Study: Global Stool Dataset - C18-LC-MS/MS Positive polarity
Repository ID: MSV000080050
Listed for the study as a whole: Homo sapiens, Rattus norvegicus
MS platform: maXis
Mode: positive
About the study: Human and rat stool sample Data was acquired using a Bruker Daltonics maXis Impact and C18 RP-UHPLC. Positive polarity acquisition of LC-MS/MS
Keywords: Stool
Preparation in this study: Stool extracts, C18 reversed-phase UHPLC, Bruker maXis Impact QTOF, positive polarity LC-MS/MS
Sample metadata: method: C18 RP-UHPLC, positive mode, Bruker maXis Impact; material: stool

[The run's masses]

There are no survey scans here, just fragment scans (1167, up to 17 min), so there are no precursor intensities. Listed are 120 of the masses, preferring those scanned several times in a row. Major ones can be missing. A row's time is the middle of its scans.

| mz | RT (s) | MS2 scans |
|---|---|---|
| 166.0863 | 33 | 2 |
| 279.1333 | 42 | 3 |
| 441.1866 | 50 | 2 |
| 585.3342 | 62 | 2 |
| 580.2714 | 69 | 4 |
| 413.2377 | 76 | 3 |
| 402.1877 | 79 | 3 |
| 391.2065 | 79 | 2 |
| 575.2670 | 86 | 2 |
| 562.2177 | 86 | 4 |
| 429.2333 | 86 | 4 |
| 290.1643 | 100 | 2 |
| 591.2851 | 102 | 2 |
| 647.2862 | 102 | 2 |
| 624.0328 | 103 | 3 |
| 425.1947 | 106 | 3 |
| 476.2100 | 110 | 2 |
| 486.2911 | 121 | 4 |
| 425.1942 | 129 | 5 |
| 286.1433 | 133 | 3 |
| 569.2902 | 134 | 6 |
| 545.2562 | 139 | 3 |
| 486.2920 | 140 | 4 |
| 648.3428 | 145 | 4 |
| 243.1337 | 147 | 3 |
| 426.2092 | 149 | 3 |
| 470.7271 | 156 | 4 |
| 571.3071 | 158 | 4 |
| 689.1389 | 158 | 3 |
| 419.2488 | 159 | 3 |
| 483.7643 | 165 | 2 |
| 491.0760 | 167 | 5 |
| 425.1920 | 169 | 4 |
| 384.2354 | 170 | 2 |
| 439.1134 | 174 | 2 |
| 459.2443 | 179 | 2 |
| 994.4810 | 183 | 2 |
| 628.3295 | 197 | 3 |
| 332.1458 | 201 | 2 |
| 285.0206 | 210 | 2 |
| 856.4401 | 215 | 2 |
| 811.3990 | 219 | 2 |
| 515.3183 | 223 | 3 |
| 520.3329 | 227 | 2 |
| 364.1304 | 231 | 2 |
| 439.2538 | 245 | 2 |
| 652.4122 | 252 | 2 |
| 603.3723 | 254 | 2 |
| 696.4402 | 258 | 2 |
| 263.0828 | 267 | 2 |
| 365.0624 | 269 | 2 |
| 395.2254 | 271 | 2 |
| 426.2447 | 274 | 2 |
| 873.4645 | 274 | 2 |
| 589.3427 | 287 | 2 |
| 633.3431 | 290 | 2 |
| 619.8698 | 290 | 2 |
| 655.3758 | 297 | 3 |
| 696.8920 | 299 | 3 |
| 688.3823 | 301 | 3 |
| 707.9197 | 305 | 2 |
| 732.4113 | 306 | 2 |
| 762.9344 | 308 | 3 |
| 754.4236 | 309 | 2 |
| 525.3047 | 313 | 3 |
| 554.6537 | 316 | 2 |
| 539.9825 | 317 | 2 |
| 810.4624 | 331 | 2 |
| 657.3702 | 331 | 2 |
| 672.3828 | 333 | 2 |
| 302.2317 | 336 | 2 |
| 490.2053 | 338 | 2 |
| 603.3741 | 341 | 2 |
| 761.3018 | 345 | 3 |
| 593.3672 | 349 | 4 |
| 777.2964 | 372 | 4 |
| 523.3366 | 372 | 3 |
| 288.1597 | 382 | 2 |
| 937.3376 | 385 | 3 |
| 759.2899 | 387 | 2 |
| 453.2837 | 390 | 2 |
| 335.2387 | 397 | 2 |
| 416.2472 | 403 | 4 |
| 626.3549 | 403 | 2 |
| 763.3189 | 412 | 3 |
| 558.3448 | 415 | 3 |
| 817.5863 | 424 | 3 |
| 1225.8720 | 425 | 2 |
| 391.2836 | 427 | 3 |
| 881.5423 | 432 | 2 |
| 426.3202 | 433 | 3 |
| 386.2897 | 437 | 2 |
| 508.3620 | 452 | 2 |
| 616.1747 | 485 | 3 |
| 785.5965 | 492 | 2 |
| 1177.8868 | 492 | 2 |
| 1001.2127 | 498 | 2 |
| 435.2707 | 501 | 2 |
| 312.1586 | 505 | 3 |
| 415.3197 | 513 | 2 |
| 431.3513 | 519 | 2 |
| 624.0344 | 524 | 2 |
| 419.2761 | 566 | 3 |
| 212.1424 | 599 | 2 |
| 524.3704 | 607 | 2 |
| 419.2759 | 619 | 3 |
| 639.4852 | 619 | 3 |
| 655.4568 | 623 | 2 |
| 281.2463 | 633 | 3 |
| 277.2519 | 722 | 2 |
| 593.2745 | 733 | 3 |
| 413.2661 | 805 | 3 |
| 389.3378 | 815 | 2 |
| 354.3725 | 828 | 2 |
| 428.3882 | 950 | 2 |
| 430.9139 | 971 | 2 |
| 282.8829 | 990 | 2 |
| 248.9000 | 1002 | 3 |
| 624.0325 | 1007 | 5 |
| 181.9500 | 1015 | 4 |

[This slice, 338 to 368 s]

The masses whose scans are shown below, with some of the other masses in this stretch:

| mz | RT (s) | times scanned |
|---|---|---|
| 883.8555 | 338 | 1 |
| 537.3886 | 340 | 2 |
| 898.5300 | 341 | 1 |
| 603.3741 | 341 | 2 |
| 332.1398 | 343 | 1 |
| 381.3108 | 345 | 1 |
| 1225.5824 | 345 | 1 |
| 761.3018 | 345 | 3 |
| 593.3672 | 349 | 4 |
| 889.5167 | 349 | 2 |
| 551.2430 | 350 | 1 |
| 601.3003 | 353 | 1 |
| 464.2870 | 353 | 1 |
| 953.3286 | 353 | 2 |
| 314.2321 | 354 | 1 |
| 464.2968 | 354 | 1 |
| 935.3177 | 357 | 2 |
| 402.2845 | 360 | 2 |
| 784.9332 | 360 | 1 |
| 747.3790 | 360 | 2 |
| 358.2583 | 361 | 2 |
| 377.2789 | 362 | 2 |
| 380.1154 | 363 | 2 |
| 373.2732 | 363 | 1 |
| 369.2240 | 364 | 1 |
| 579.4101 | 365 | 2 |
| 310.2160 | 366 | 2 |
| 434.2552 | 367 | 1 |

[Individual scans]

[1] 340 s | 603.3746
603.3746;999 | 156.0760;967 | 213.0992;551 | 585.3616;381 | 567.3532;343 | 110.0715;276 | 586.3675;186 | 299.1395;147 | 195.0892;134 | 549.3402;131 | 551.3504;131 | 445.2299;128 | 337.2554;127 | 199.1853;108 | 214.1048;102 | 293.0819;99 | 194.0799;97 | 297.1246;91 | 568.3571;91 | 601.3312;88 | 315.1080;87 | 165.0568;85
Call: Mass differences fit H2O to 585.3616, 2 H2O to 567.3532, 3 H2O to 549.3402. Peaks explained: 585.3616 C32H49N4O6+, 567.3532 C32H47N4O5+, 156.0760 C6H10N3O2+. Best ion formula, uncertain: C32H51N4O7+.

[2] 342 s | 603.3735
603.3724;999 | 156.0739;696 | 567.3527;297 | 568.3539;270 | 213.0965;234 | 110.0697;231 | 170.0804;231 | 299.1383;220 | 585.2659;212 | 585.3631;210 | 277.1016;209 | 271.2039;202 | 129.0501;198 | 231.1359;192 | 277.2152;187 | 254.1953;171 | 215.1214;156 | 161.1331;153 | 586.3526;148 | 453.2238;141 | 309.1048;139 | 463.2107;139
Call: Mass differences fit H2O to 585.3631, 2 H2O to 567.3527. Best ion formula, uncertain: C32H51N4O7+. This scan alone may not settle the call.

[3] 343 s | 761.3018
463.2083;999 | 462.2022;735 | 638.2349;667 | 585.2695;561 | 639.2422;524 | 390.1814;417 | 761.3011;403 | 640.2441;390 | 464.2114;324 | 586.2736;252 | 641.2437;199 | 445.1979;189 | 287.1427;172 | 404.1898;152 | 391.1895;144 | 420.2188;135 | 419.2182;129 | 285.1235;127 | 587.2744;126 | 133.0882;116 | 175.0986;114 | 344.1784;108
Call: Mass differences fit C6H8O6 to 585.2695. Best ion formula, uncertain: C39H45N4O12+. This scan alone may not settle the call.
Candidates for C39H44N4O12 [M+H]+, with the chance of each:
  Bilirubin glucuronide, C=CC1=C(C)C(=Cc2[nH]c(Cc3[nH]c(C=C4NC(=O)C(C)=C4C=C)c(C)c3CCC(=O)O)c(CCC(=O)OC3OC(C(=O)O)C(O)C(O)C3O)c2C)NC1=O 0.17
  mono(glucosyluronic acid)bilirubin, C=CC1=C(C)C(=Cc2[nH]c(Cc3[nH]c(C=C4NC(=O)C(C)=C4C=C)c(C)c3CCC(=O)OC3OC(C(=O)O)C(O)C(O)C3O)c(CCC(=O)O)c2C)NC1=O 0.09
  C=CC1=C(C)C(=Cc2[nH]c(Cc3[nH]c(C=C4NC(=O)C(C)=C4C=C)c(C)c3CCC(=O)O)c(CCC(=O)OC3C(O)OC(C(=O)O)C(O)C3O)c2C)NC1=O 0.04
  C=CC1=C(C)C(=CC2=NC(Cc3[nH]c(C=C4NC(=O)C(C)=C4C=C)c(C)c3CCC(=O)OC3OC(C(=O)O)C(O)C(O)C3O)C(CCC(=O)O)=C2C)NC1=O 0.03
  not listed 0.67

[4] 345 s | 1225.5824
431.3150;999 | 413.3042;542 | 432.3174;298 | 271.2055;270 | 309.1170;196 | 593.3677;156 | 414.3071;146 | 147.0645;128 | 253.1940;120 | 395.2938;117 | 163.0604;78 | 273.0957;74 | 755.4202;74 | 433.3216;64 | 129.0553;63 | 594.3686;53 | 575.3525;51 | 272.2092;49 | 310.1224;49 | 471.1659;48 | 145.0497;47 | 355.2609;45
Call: Assigned ions: 431.3150 C27H43O4+, 413.3042 C27H41O3+, 309.1170 C12H21O9+, 271.2055 C19H27O+, 253.1940 C19H25+, 147.0645 C6H11O4+. Level 2: C57H92O28 | [M+H]+ | CC1OC(OC2C(CO)OC(OC3CCC4(C)C(=CCC5C4CCC4(C)C5CC5OC6(CCC(C)(COC7OC(CO)C(O)C(O)C7O)O6)C(C)C54)C3)C(OC3OC(CO)C(O)C(OC4OC(CO)C(O)C(O)C4O)C3O)C2O)C(O)C(O)C1O A positional isomer or stereoisomer could give the same spectrum.

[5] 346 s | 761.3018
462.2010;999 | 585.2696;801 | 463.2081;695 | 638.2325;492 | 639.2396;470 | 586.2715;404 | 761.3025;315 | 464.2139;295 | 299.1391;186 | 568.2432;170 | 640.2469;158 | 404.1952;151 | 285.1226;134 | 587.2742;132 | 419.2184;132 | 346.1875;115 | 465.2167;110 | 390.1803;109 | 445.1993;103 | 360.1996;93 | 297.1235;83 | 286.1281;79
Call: Mass differences fit C6H8O6 to 585.2696. Best ion formula, uncertain: C39H45N4O12+. This scan alone may not settle the call.
Candidates for C39H44N4O12 [M+H]+, with the chance of each:
  Bilirubin glucuronide, C=CC1=C(C)C(=Cc2[nH]c(Cc3[nH]c(C=C4NC(=O)C(C)=C4C=C)c(C)c3CCC(=O)O)c(CCC(=O)OC3OC(C(=O)O)C(O)C(O)C3O)c2C)NC1=O 0.17
  mono(glucosyluronic acid)bilirubin, C=CC1=C(C)C(=Cc2[nH]c(Cc3[nH]c(C=C4NC(=O)C(C)=C4C=C)c(C)c3CCC(=O)OC3OC(C(=O)O)C(O)C(O)C3O)c(CCC(=O)O)c2C)NC1=O 0.09
  C=CC1=C(C)C(=Cc2[nH]c(Cc3[nH]c(C=C4NC(=O)C(C)=C4C=C)c(C)c3CCC(=O)O)c(CCC(=O)OC3C(O)OC(C(=O)O)C(O)C3O)c2C)NC1=O 0.04
  C=CC1=C(C)C(=CC2=NC(Cc3[nH]c(C=C4NC(=O)C(C)=C4C=C)c(C)c3CCC(=O)OC3OC(C(=O)O)C(O)C(O)C3O)C(CCC(=O)O)=C2C)NC1=O 0.03
  not listed 0.67

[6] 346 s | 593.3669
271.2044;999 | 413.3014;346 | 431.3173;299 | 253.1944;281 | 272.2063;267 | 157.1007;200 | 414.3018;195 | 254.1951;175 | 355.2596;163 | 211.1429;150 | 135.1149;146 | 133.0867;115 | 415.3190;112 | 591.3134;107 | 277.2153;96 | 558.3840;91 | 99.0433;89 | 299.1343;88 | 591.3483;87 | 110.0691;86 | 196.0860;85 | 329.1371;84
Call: Mass differences fit C6H12O6 to 413.3014. Assigned product ions: 415.3190 C27H43O3+, 271.2044 C19H27O+, 253.1944 C19H25+, 157.1007 C12H13+. Ion formula C33H53O9+; adduct and structure open.

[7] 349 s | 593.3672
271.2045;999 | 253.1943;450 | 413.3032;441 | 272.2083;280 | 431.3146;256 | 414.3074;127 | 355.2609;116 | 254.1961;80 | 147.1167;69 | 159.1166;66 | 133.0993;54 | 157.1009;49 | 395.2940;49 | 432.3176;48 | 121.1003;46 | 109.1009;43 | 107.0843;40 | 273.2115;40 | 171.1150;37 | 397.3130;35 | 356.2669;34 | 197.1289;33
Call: Mass differences fit C6H10O5 to 431.3146, C6H12O6 to 413.3032. Peaks explained: 413.3032 C27H41O3+, 271.2045 C19H27O+, 253.1943 C19H25+. Tentatively CC1C2C(CC3C4CC=C5CC(O)CCC5(C)C4CCC32C)OC12CCC(C)(COC1OC(CO)C(O)C(O)C1O)O2 or a related isomer (C33H52O9, [M+H]+). Likely class: Steroids and steroid derivatives.

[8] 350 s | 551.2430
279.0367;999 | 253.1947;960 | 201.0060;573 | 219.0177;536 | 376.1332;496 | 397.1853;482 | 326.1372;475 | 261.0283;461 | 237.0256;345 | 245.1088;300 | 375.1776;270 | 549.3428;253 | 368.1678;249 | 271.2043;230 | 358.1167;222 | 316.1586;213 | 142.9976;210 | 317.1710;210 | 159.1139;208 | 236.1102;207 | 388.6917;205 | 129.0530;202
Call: Small ions: 142.9976 C5H3O5+.

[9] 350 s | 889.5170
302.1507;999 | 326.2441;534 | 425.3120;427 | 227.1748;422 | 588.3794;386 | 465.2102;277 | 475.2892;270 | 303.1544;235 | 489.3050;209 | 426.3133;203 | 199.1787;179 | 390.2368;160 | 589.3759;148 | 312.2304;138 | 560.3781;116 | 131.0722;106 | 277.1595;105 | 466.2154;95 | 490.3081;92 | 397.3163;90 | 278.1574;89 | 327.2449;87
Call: Peaks explained: 397.3163 C21H41N4O3+, 390.2368 C21H32N3O4+, 326.2441 C17H32N3O3+, 312.2304 C21H30NO+, 277.1595 C20H21O+, 227.1748 C12H23N2O2+. Tentatively CC(C)CC(N)C(=O)NC(CC(C)C)C(=O)NC(C(=O)NC(C(=O)NC(Cc1ccc(O)cc1)C(=O)N1CCCC1C(=O)NC(Cc1c[nH]c2ccccc12)C(=O)O)C(C)C)C(C)C or a related isomer (C47H68N8O9, [M+H]+). Likely class: Polypeptides.

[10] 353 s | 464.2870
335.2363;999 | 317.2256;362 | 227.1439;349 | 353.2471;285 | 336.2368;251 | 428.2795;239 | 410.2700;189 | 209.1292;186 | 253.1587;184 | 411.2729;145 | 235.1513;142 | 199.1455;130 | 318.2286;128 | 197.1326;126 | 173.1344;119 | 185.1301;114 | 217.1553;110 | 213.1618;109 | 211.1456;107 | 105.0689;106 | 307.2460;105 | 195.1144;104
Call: Small ions: 105.0689 C8H9+.

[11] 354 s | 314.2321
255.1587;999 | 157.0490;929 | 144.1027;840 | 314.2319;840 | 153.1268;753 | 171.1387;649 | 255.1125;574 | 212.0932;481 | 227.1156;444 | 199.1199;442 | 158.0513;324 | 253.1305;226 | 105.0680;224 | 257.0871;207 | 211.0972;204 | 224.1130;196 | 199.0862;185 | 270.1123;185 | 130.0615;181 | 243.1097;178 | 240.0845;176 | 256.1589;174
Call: Mass differences fit C3H9N to 255.1587. Fragment formulas: 255.1587 C14H23O4+, 157.0490 C7H9O4+, 153.1268 C10H17O+. Best ion formula, uncertain: C17H32NO4+.

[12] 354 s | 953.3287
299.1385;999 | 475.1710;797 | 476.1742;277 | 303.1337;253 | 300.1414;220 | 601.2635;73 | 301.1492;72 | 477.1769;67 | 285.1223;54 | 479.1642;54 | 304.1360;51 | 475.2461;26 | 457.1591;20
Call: Peaks explained: 475.1710 C23H27N2O9+, 303.1337 C16H19N2O4+, 299.1385 C17H19N2O3+. C45H53N4O19+; most likely C45H52N4O19 as [M+H]+. No structure assigned.

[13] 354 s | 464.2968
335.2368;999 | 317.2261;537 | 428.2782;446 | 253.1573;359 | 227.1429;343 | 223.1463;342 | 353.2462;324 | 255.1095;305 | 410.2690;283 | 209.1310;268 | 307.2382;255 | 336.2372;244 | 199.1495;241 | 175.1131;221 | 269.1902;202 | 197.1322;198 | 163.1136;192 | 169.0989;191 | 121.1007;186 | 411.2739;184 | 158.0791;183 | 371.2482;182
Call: Small ions: 121.1007 C9H13+.

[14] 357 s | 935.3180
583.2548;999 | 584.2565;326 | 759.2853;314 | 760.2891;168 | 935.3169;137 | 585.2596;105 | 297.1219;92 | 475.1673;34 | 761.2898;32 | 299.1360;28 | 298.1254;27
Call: Mass differences fit C6H8O6 to 759.2853. Best ion formula, uncertain: C45H51N4O18+.

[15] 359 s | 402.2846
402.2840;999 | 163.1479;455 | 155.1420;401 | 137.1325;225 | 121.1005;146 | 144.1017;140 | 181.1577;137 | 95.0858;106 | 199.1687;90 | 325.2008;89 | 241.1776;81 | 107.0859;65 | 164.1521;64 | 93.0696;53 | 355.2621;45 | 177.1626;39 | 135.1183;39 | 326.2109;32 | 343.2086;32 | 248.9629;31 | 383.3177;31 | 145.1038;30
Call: Fragment formulas: 163.1479 C12H19+, 155.1420 C10H19O+. C21H40NO6+; most likely C21H39NO6 as [M+H]+. No structure assigned.

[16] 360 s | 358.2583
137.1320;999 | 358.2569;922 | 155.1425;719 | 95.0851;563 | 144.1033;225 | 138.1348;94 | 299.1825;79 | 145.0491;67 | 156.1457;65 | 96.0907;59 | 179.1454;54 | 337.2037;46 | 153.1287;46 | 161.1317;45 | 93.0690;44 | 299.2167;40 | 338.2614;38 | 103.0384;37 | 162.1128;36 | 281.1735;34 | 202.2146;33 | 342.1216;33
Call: Assigned product ions: 155.1425 C10H19O+, 137.1320 C10H17+. Ion formula C19H36NO5+; adduct and structure open.

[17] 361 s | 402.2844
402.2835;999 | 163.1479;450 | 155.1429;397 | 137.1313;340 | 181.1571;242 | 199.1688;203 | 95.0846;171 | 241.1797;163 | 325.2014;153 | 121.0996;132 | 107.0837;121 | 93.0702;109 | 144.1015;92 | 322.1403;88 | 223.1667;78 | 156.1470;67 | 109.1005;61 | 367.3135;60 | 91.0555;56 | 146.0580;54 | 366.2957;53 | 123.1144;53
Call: Assigned ions: 163.1479 C12H19+, 155.1429 C10H19O+, 137.1313 C10H17+. C21H40NO6+; most likely C21H39NO6 as [M+H]+. No structure assigned.

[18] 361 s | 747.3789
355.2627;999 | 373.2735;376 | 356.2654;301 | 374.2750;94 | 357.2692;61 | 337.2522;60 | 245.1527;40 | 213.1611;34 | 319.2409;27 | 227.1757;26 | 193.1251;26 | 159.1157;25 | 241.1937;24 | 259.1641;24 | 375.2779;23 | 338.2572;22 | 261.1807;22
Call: Peaks explained: 373.2735 C24H37O3+, 355.2627 C24H35O2+, 337.2522 C24H33O+, 245.1527 C16H21O2+. Ion formula C36H59O16+; adduct and structure open. Likely class: Steroids and steroid derivatives.

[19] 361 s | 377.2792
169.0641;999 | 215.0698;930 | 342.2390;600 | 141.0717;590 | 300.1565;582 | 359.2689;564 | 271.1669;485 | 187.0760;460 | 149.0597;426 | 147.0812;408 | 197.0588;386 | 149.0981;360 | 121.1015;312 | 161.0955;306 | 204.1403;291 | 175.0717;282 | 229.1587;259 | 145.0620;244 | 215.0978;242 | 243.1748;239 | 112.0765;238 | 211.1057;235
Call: Mass differences fit H2O to 359.2689. Assigned product ions: 359.2689 C22H35N2O2+, 197.0588 C13H9O2+, 187.0760 C12H11O2+, 169.0641 C12H9O+, 149.0597 C9H9O2+, 121.1015 C9H13+. Best ion formula, uncertain: C22H37N2O3+.

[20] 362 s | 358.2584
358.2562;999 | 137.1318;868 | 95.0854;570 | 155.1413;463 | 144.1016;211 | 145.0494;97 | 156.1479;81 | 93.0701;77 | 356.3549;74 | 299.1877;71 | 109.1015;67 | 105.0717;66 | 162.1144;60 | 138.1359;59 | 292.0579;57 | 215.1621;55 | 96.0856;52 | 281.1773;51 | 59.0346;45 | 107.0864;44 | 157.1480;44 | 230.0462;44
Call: Assigned ions: 144.1016 C7H14NO2+, 137.1318 C10H17+, 95.0854 C7H11+. Best ion formula, uncertain: C19H36NO5+.

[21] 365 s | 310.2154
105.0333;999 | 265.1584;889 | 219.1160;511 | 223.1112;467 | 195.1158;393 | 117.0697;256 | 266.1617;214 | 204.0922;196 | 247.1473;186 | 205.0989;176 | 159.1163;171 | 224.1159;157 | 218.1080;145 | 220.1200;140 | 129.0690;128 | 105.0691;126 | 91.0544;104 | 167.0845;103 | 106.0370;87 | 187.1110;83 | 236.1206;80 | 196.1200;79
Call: Fragment formulas: 265.1584 C19H21O+, 223.1112 C16H15O+, 195.1158 C15H15+, 105.0333 C7H5O+. Ion formula C21H28NO+; adduct and structure open.

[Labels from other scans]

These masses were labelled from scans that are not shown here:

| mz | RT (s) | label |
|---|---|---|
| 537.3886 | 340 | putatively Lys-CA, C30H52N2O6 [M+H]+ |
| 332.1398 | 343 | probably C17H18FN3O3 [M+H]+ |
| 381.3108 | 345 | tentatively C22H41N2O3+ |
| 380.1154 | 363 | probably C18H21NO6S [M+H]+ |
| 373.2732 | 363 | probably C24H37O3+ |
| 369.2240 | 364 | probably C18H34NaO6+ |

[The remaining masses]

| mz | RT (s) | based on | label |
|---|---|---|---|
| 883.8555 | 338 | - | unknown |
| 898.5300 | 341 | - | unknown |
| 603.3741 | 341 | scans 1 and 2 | tentatively C32H51N4O7+ |
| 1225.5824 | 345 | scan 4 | putatively CC1OC(OC2C(CO)OC(OC3CCC4(C)C(=CCC5C4CCC4(C)C5CC5OC6(CCC(C)(COC7OC(CO)C(O)C(O)C7O)O6)C(C)C54)C3)C(OC3OC(CO)C(O)C(OC4OC(CO)C(O)C(O)C4O)C3O)C2O)C(O)C(O)C1O or an isomer, C57H92O28 [M+H]+ |
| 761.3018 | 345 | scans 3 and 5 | tentatively C39H45N4O12+ |
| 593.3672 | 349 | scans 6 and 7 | tentatively CC1C2C(CC3C4CC=C5CC(O)CCC5(C)C4CCC32C)OC12CCC(C)(COC1OC(CO)C(O)C(O)C1O)O2 or an isomer, C33H52O9 [M+H]+ |
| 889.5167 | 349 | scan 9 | tentatively CC(C)CC(N)C(=O)NC(CC(C)C)C(=O)NC(C(=O)NC(C(=O)NC(Cc1ccc(O)cc1)C(=O)N1CCCC1C(=O)NC(Cc1c[nH]c2ccccc12)C(=O)O)C(C)C)C(C)C or an isomer, C47H68N8O9 [M+H]+ |
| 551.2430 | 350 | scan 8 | unknown |
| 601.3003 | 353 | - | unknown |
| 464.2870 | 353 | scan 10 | unknown |
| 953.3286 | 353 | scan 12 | probably C45H52N4O19 [M+H]+ |
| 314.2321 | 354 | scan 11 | tentatively C17H32NO4+ |
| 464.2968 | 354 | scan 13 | unknown |
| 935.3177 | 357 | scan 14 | tentatively C45H51N4O18+ |
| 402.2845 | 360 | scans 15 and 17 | probably C21H39NO6 [M+H]+ |
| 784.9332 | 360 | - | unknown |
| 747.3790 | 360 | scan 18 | C36H59O16+ |
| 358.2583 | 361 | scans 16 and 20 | C19H36NO5+ |
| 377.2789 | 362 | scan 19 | tentatively C22H37N2O3+ |
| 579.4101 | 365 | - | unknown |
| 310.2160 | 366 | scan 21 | C21H28NO+ |
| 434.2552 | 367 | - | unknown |